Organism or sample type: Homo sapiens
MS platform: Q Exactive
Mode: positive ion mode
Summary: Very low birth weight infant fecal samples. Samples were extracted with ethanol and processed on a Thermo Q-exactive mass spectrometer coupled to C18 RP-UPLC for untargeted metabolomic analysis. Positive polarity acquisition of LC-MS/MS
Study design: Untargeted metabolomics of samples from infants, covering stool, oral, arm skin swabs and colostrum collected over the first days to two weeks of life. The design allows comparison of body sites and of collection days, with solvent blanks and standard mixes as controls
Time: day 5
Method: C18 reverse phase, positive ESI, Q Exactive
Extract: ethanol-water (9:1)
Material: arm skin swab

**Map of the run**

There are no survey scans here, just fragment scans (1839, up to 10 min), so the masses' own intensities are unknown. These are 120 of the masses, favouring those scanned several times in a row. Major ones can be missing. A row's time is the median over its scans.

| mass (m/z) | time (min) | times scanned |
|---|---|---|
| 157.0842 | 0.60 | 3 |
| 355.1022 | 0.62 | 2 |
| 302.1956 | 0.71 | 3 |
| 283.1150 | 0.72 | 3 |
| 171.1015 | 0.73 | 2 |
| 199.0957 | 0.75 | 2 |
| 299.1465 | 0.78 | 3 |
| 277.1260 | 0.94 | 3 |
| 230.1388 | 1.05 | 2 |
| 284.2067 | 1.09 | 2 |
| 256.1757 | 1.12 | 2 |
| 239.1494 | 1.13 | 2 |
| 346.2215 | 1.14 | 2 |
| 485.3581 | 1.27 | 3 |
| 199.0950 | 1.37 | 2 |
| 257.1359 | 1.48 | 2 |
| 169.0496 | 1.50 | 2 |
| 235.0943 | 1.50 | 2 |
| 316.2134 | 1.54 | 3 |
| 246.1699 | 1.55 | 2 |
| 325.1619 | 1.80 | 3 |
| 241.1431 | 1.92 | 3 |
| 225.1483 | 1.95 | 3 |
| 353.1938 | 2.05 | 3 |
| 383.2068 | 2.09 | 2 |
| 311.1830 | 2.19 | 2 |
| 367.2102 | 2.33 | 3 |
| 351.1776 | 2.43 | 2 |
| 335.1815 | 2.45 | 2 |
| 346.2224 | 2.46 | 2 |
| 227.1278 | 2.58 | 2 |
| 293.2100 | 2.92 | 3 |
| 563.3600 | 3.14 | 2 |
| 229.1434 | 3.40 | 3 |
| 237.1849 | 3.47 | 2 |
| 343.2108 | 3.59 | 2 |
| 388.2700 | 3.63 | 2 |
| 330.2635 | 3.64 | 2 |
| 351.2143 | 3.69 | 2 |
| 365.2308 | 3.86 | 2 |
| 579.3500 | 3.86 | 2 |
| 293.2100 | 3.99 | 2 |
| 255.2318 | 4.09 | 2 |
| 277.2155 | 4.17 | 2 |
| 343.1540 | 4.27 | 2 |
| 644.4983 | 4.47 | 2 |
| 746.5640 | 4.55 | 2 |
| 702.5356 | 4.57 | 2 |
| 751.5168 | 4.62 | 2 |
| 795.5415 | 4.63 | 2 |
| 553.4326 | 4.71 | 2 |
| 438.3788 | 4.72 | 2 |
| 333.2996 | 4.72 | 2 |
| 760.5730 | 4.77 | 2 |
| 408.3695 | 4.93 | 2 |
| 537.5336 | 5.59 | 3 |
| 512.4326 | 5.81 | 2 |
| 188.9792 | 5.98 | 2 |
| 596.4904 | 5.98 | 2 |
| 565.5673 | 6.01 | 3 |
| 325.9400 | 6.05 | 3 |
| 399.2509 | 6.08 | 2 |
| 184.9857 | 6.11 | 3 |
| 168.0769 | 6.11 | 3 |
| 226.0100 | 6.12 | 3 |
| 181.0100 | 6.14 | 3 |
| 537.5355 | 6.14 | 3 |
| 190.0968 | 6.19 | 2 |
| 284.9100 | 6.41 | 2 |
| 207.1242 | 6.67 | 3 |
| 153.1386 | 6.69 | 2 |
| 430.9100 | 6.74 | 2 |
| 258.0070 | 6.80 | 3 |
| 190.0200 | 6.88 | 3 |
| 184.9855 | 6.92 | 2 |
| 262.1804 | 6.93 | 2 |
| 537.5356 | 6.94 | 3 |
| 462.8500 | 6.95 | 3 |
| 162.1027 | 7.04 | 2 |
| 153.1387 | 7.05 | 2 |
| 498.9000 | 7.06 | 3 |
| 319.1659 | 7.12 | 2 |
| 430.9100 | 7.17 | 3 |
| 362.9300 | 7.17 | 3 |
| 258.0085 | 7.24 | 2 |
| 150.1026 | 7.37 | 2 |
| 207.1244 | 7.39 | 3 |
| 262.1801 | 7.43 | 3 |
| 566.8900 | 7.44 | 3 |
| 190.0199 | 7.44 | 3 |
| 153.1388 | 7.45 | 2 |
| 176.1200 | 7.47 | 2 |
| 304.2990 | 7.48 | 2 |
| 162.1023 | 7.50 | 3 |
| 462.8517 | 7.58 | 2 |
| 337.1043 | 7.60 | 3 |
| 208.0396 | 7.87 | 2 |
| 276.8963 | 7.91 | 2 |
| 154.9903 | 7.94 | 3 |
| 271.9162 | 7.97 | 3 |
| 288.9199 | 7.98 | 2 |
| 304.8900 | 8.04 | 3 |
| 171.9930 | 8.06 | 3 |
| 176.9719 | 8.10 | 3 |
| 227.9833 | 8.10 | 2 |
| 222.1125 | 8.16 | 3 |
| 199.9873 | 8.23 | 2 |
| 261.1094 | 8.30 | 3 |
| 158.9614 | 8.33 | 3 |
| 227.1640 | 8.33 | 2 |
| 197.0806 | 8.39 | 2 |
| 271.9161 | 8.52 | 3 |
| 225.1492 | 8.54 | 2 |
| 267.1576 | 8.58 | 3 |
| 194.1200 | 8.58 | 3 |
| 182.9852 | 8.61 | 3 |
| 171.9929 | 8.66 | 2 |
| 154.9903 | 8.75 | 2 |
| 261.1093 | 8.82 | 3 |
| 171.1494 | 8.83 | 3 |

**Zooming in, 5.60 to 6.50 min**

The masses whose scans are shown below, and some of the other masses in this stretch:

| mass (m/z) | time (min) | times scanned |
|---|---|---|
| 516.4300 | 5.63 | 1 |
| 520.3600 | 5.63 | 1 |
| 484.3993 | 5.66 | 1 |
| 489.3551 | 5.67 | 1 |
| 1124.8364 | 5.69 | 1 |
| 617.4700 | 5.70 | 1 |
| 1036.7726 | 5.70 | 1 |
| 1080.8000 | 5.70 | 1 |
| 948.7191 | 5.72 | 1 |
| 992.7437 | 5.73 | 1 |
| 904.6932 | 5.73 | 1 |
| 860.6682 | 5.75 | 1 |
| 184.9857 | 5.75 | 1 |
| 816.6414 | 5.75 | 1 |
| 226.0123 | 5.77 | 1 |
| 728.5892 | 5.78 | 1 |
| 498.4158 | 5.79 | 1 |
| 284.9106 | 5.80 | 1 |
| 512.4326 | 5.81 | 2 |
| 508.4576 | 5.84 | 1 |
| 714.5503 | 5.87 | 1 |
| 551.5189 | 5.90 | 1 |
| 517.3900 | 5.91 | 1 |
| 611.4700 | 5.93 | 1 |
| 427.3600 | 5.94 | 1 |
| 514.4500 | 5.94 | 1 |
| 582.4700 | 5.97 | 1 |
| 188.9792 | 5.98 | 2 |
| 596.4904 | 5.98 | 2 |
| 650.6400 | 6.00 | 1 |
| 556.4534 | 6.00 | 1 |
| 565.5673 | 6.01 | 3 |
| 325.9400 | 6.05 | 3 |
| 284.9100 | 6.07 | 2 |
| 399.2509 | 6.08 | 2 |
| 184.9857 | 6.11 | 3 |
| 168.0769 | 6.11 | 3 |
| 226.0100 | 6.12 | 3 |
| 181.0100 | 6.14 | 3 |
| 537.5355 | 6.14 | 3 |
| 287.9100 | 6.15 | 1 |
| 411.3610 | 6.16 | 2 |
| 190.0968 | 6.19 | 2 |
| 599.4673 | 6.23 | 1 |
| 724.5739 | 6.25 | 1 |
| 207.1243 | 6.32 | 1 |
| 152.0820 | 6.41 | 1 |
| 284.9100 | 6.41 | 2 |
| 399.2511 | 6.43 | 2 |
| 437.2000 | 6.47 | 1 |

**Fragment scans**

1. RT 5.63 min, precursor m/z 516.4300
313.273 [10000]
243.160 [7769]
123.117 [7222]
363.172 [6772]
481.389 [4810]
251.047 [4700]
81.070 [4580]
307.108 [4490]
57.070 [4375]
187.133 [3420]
Best ion formula, uncertain: C29H58NO6+.
Peaks: 481.389: C29H53O5+; 313.273: C19H37O3+; 243.160: C13H23O4+; 187.133: C10H19O3+; 123.117: C9H15+; 81.070: C6H9+; 57.070: C4H9+

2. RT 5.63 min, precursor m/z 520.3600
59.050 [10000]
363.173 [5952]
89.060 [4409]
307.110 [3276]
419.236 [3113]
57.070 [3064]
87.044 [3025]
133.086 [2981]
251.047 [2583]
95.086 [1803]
Small ions: 95.086 C7H11+, 89.060 C4H9O2+, 87.044 C4H7O2+, 59.050 C3H7O+, 57.070 C4H9+. Possible markers: 89.060 (polyethylene glycol unit).

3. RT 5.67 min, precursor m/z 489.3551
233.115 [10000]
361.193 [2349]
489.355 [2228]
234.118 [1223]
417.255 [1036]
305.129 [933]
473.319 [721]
Ion C28H50NaO5+, likely [M+Na]+ of C28H50O5; structure open.
Peaks: 489.355: C28H50NaO5+ precursor; 233.115: C12H18NaO3+

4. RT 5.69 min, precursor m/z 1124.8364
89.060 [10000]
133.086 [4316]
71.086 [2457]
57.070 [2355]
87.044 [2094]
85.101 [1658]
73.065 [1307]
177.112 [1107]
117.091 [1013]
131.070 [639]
Small ions: 89.060 C4H9O2+, 87.044 C4H7O2+, 85.101 C6H13+, 71.086 C5H11+, 57.070 C4H9+. Possible markers: 89.060 (polyethylene glycol unit).

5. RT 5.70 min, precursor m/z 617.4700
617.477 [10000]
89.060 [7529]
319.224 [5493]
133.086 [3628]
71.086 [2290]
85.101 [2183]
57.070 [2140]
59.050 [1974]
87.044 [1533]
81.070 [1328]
Small ions: 89.060 C4H9O2+, 87.044 C4H7O2+, 85.101 C6H13+, 81.070 C6H9+, 71.086 C5H11+, 59.050 C3H7O+, 57.070 C4H9+. Possible markers: 89.060 (polyethylene glycol unit).

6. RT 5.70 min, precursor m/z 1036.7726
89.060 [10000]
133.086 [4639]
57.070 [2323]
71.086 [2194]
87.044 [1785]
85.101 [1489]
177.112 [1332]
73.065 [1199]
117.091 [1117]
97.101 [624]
Ion C52H110NO18+, likely [M+NH4]+ of C52H106O18; structure open.
Structure candidates for C52H106O18 [M+NH4]+, most likely first: CCCCCCCCCCCCCCCCCCOCCOCCOCCOCCOCCOCCOCCOCCOCCOCCOCCOCCOCCOCCOCCOCCOCCO 0.48; something else 0.52
Peaks: 177.112: C8H17O4+; 133.086: C6H13O3+; 117.091: C6H13O2+; 97.101: C7H13+; 89.060: C4H9O2+; 87.044: C4H7O2+; 85.101: C6H13+; 73.065: C4H9O+; 71.086: C5H11+; 57.070: C4H9+

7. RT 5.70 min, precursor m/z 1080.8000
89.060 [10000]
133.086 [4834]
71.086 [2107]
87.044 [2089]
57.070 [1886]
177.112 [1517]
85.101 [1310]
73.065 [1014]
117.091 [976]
Ion C54H114NO19+, likely [M+NH4]+ of C54H110O19; structure open.
Structure candidates for C54H110O19 [M+NH4]+, most likely first: CCCCCCCCCCCCCCCCCCOCCOCCOCCOCCOCCOCCOCCOCCOCCOCCOCCOCCOCCOCCOCCOCCOCCOCCO 0.48; something else 0.52
Peaks: 177.112: C8H17O4+; 133.086: C6H13O3+; 117.091: C6H13O2+; 89.060: C4H9O2+; 87.044: C4H7O2+; 85.101: C6H13+; 73.065: C4H9O+; 71.086: C5H11+; 57.070: C4H9+

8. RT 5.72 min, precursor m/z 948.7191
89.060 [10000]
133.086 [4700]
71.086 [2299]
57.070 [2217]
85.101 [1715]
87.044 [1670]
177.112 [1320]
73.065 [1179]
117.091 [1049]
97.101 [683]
Ion C48H102NO16+, likely [M+NH4]+ of C48H98O16; structure open.
Structure candidates for C48H98O16 [M+NH4]+, most likely first: CCCCCCCCCCCCCCCCCCOCCOCCOCCOCCOCCOCCOCCOCCOCCOCCOCCOCCOCCOCCOCCO 0.48; something else 0.52
Peaks: 177.112: C8H17O4+; 133.086: C6H13O3+; 117.091: C6H13O2+; 97.101: C7H13+; 89.060: C4H9O2+; 87.044: C4H7O2+; 85.101: C6H13+; 73.065: C4H9O+; 71.086: C5H11+; 57.070: C4H9+

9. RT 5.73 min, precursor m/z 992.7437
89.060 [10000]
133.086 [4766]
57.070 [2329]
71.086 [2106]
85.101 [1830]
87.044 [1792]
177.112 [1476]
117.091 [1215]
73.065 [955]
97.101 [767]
[M+NH4]+ of C50H102O17; a weak lead is CCCCCCCCCCCCCCCCCCOCCOCCOCCOCCOCCOCCOCCOCCOCCOCCOCCOCCOCCOCCOCCOCCO or something close to it.
Structure candidates for C50H102O17 [M+NH4]+, most likely first: CCCCCCCCCCCCCCCCCCOCCOCCOCCOCCOCCOCCOCCOCCOCCOCCOCCOCCOCCOCCOCCOCCO 0.40; CC(C)CCCCCCCCCCCCCCCOCCOCCOCCOCCOCCOCCOCCOCCOCCOCCOCCOCCOCCOCCOCCOCCO 0.07; something else 0.53
Peaks: 177.112: C8H17O4+; 133.086: C6H13O3+; 117.091: C6H13O2+; 97.101: C7H13+; 89.060: C4H9O2+; 87.044: C4H7O2+; 85.101: C6H13+; 73.065: C4H9O+; 71.086: C5H11+; 57.070: C4H9+

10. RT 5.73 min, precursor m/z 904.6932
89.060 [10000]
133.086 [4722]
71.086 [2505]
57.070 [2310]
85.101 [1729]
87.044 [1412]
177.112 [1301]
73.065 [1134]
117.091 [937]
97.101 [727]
Ion C46H98NO15+, likely [M+NH4]+ of C46H94O15; structure open. Class: Organooxygen compounds.
Structure candidates for C46H94O15 [M+NH4]+, most likely first: CCCCCCCCCCCCCCCCCCOCCOCCOCCOCCOCCOCCOCCOCCOCCOCCOCCOCCOCCOCCO 0.49; something else 0.51
Peaks: 177.112: C8H17O4+; 133.086: C6H13O3+; 117.091: C6H13O2+; 97.101: C7H13+; 89.060: C4H9O2+; 87.044: C4H7O2+; 85.101: C6H13+; 73.065: C4H9O+; 71.086: C5H11+; 57.070: C4H9+

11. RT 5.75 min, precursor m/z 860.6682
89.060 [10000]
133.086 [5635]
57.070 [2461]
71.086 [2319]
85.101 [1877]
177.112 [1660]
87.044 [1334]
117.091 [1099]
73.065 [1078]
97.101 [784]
[M+NH4]+ of C44H90O14; a weak lead is CCCCCCCCCCCCCCCCCCOCCOCCOCCOCCOCCOCCOCCOCCOCCOCCOCCOCCOCCO or something close to it. Class: Organooxygen compounds.
Peaks: 177.112: C8H17O4+; 133.086: C6H13O3+; 117.091: C6H13O2+; 97.101: C7H13+; 89.060: C4H9O2+; 87.044: C4H7O2+; 85.101: C6H13+; 73.065: C4H9O+; 71.086: C5H11+; 57.070: C4H9+

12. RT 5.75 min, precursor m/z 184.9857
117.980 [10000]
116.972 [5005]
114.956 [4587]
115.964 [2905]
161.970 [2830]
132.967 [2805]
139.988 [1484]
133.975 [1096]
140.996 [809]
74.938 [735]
Likely inorganic or metal-containing ion.

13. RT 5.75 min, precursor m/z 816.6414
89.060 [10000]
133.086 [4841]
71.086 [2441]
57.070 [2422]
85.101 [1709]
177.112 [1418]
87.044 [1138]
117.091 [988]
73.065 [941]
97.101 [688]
Ion C42H90NO13+, likely [M+NH4]+ of C42H86O13; structure open.
Structure candidates for C42H86O13 [M+NH4]+, most likely first: CCCCCCCCCCCCCCCCCCOCCOCCOCCOCCOCCOCCOCCOCCOCCOCCOCCOCCO 0.49; something else 0.51
Peaks: 177.112: C8H17O4+; 133.086: C6H13O3+; 117.091: C6H13O2+; 97.101: C7H13+; 89.060: C4H9O2+; 87.044: C4H7O2+; 85.101: C6H13+; 73.065: C4H9O+; 71.086: C5H11+; 57.070: C4H9+

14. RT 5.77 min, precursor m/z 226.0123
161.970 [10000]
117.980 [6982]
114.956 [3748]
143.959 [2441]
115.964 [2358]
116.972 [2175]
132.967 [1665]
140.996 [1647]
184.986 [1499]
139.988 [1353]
Likely inorganic or metal-containing ion.

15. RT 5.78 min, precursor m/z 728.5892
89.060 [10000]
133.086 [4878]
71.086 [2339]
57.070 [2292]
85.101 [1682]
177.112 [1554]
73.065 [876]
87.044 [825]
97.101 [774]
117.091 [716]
[M+NH4]+ of C38H78O11; a weak lead is CCCCCCCCCCCCCCCCCCOCCOCCOCCOCCOCCOCCOCCOCCOCCOCCO or something close to it.
Peaks: 117.091: C6H13O2+; 97.101: C7H13+; 87.044: C4H7O2+; 85.101: C6H13+; 73.065: C4H9O+; 71.086: C5H11+; 57.070: C4H9+

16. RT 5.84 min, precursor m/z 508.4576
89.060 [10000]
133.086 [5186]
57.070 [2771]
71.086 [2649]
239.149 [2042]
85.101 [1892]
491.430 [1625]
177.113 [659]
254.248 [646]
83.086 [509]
Ion C28H62NO6+, likely [M+NH4]+ of C28H58O6; structure open.
Structure candidates for C28H58O6 [M+NH4]+, most likely first: 2-[2-[2-[2-(2-octadecoxyethoxy)ethoxy]ethoxy]ethoxy]ethanol, CCCCCCCCCCCCCCCCCCOCCOCCOCCOCCOCCO 0.49; something else 0.51
Peaks: 491.430: C28H59O6+; 254.248: C16H32NO+; 239.149: C10H23O6+; 85.101: C6H13+; 83.086: C6H11+; 71.086: C5H11+; 57.070: C4H9+

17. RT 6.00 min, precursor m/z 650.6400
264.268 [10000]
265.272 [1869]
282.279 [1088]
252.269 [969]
A weak lead: Cer 42:1;O2, C42H83NO3, [M+H]+.
Peaks: 282.279: C18H36NO+; 264.268: C18H34N+; 252.269: C17H34N+

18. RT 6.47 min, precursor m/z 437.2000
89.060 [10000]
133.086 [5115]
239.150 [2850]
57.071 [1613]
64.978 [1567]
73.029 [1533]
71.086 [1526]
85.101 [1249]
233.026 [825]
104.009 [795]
Small ions: 89.060 C4H9O2+, 85.101 C6H13+, 73.029 C3H5O2+, 71.086 C5H11+, 57.071 C4H9+. Possible markers: 89.060 (polyethylene glycol unit).

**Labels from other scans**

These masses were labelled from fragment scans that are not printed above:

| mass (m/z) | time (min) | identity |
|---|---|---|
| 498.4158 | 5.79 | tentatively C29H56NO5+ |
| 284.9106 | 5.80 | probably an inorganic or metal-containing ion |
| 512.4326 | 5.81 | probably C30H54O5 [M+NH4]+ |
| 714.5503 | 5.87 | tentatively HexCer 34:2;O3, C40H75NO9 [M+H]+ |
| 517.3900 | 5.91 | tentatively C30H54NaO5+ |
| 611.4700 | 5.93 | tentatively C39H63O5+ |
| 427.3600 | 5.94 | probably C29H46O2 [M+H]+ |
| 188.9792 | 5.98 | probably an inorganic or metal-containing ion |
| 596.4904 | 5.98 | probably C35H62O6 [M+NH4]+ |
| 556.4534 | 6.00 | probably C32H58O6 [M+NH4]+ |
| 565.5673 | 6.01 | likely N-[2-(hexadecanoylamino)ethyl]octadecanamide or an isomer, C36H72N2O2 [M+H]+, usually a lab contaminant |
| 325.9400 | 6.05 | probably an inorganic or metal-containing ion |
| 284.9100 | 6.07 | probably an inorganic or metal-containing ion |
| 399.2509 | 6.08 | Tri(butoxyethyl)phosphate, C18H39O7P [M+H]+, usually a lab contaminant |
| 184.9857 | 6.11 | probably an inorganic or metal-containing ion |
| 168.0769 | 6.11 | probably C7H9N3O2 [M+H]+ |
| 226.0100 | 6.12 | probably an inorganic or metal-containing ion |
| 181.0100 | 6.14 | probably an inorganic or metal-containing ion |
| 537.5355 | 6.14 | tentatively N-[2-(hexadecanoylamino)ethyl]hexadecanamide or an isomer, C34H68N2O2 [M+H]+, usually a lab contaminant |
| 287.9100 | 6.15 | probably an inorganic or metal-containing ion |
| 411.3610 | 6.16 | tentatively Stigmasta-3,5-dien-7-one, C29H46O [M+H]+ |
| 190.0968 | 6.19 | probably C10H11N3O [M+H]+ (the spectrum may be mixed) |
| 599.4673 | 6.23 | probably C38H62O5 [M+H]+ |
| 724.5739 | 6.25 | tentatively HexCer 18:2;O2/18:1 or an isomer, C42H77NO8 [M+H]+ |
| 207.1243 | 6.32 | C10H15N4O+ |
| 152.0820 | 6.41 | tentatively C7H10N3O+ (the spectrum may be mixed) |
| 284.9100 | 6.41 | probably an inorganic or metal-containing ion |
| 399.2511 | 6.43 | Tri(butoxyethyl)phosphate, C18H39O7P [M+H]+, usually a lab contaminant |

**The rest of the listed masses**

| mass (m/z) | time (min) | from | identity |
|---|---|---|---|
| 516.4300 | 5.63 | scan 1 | tentatively C29H58NO6+ |
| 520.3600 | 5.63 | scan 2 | unknown |
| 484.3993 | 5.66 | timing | probably [M+NH4]+ of the molecule that gives 489.3551 (C28H50O5) |
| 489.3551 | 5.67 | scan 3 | probably C28H50O5 [M+Na]+ |
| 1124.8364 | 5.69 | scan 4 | unknown |
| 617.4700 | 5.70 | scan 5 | unknown |
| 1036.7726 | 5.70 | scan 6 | probably C52H106O18 [M+NH4]+, in a PEG-type series, so probably a contaminant |
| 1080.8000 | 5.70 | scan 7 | probably C54H110O19 [M+NH4]+, in a PEG-type series, so probably a contaminant |
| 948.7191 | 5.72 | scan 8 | probably C48H98O16 [M+NH4]+, in a PEG-type series, so probably a contaminant |
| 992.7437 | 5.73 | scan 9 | tentatively CCCCCCCCCCCCCCCCCCOCCOCCOCCOCCOCCOCCOCCOCCOCCOCCOCCOCCOCCOCCOCCOCCO or an isomer, C50H102O17 [M+NH4]+, usually a lab contaminant |
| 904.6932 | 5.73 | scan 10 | probably C46H94O15 [M+NH4]+, in a PEG-type series, so probably a contaminant |
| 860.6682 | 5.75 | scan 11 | tentatively CCCCCCCCCCCCCCCCCCOCCOCCOCCOCCOCCOCCOCCOCCOCCOCCOCCOCCOCCO or an isomer, C44H90O14 [M+NH4]+, usually a lab contaminant |
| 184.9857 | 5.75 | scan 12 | probably an inorganic or metal-containing ion |
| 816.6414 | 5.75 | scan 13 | probably C42H86O13 [M+NH4]+, in a PEG-type series, so probably a contaminant |
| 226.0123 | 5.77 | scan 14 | probably an inorganic or metal-containing ion |
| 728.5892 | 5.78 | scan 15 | tentatively CCCCCCCCCCCCCCCCCCOCCOCCOCCOCCOCCOCCOCCOCCOCCOCCO or an isomer, C38H78O11 [M+NH4]+, usually a lab contaminant |
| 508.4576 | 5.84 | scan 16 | probably C28H58O6 [M+NH4]+ |
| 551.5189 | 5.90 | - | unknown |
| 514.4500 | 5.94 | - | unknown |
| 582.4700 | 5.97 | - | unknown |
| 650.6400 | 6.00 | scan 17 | tentatively Cer 42:1;O2, C42H83NO3 [M+H]+ |
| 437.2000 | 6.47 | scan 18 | unknown |

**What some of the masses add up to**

- At 5.67 min, 2 masses probably come from one molecule, C28H50O5: 489.3551 [M+Na]+ and 484.3993 [M+NH4]+.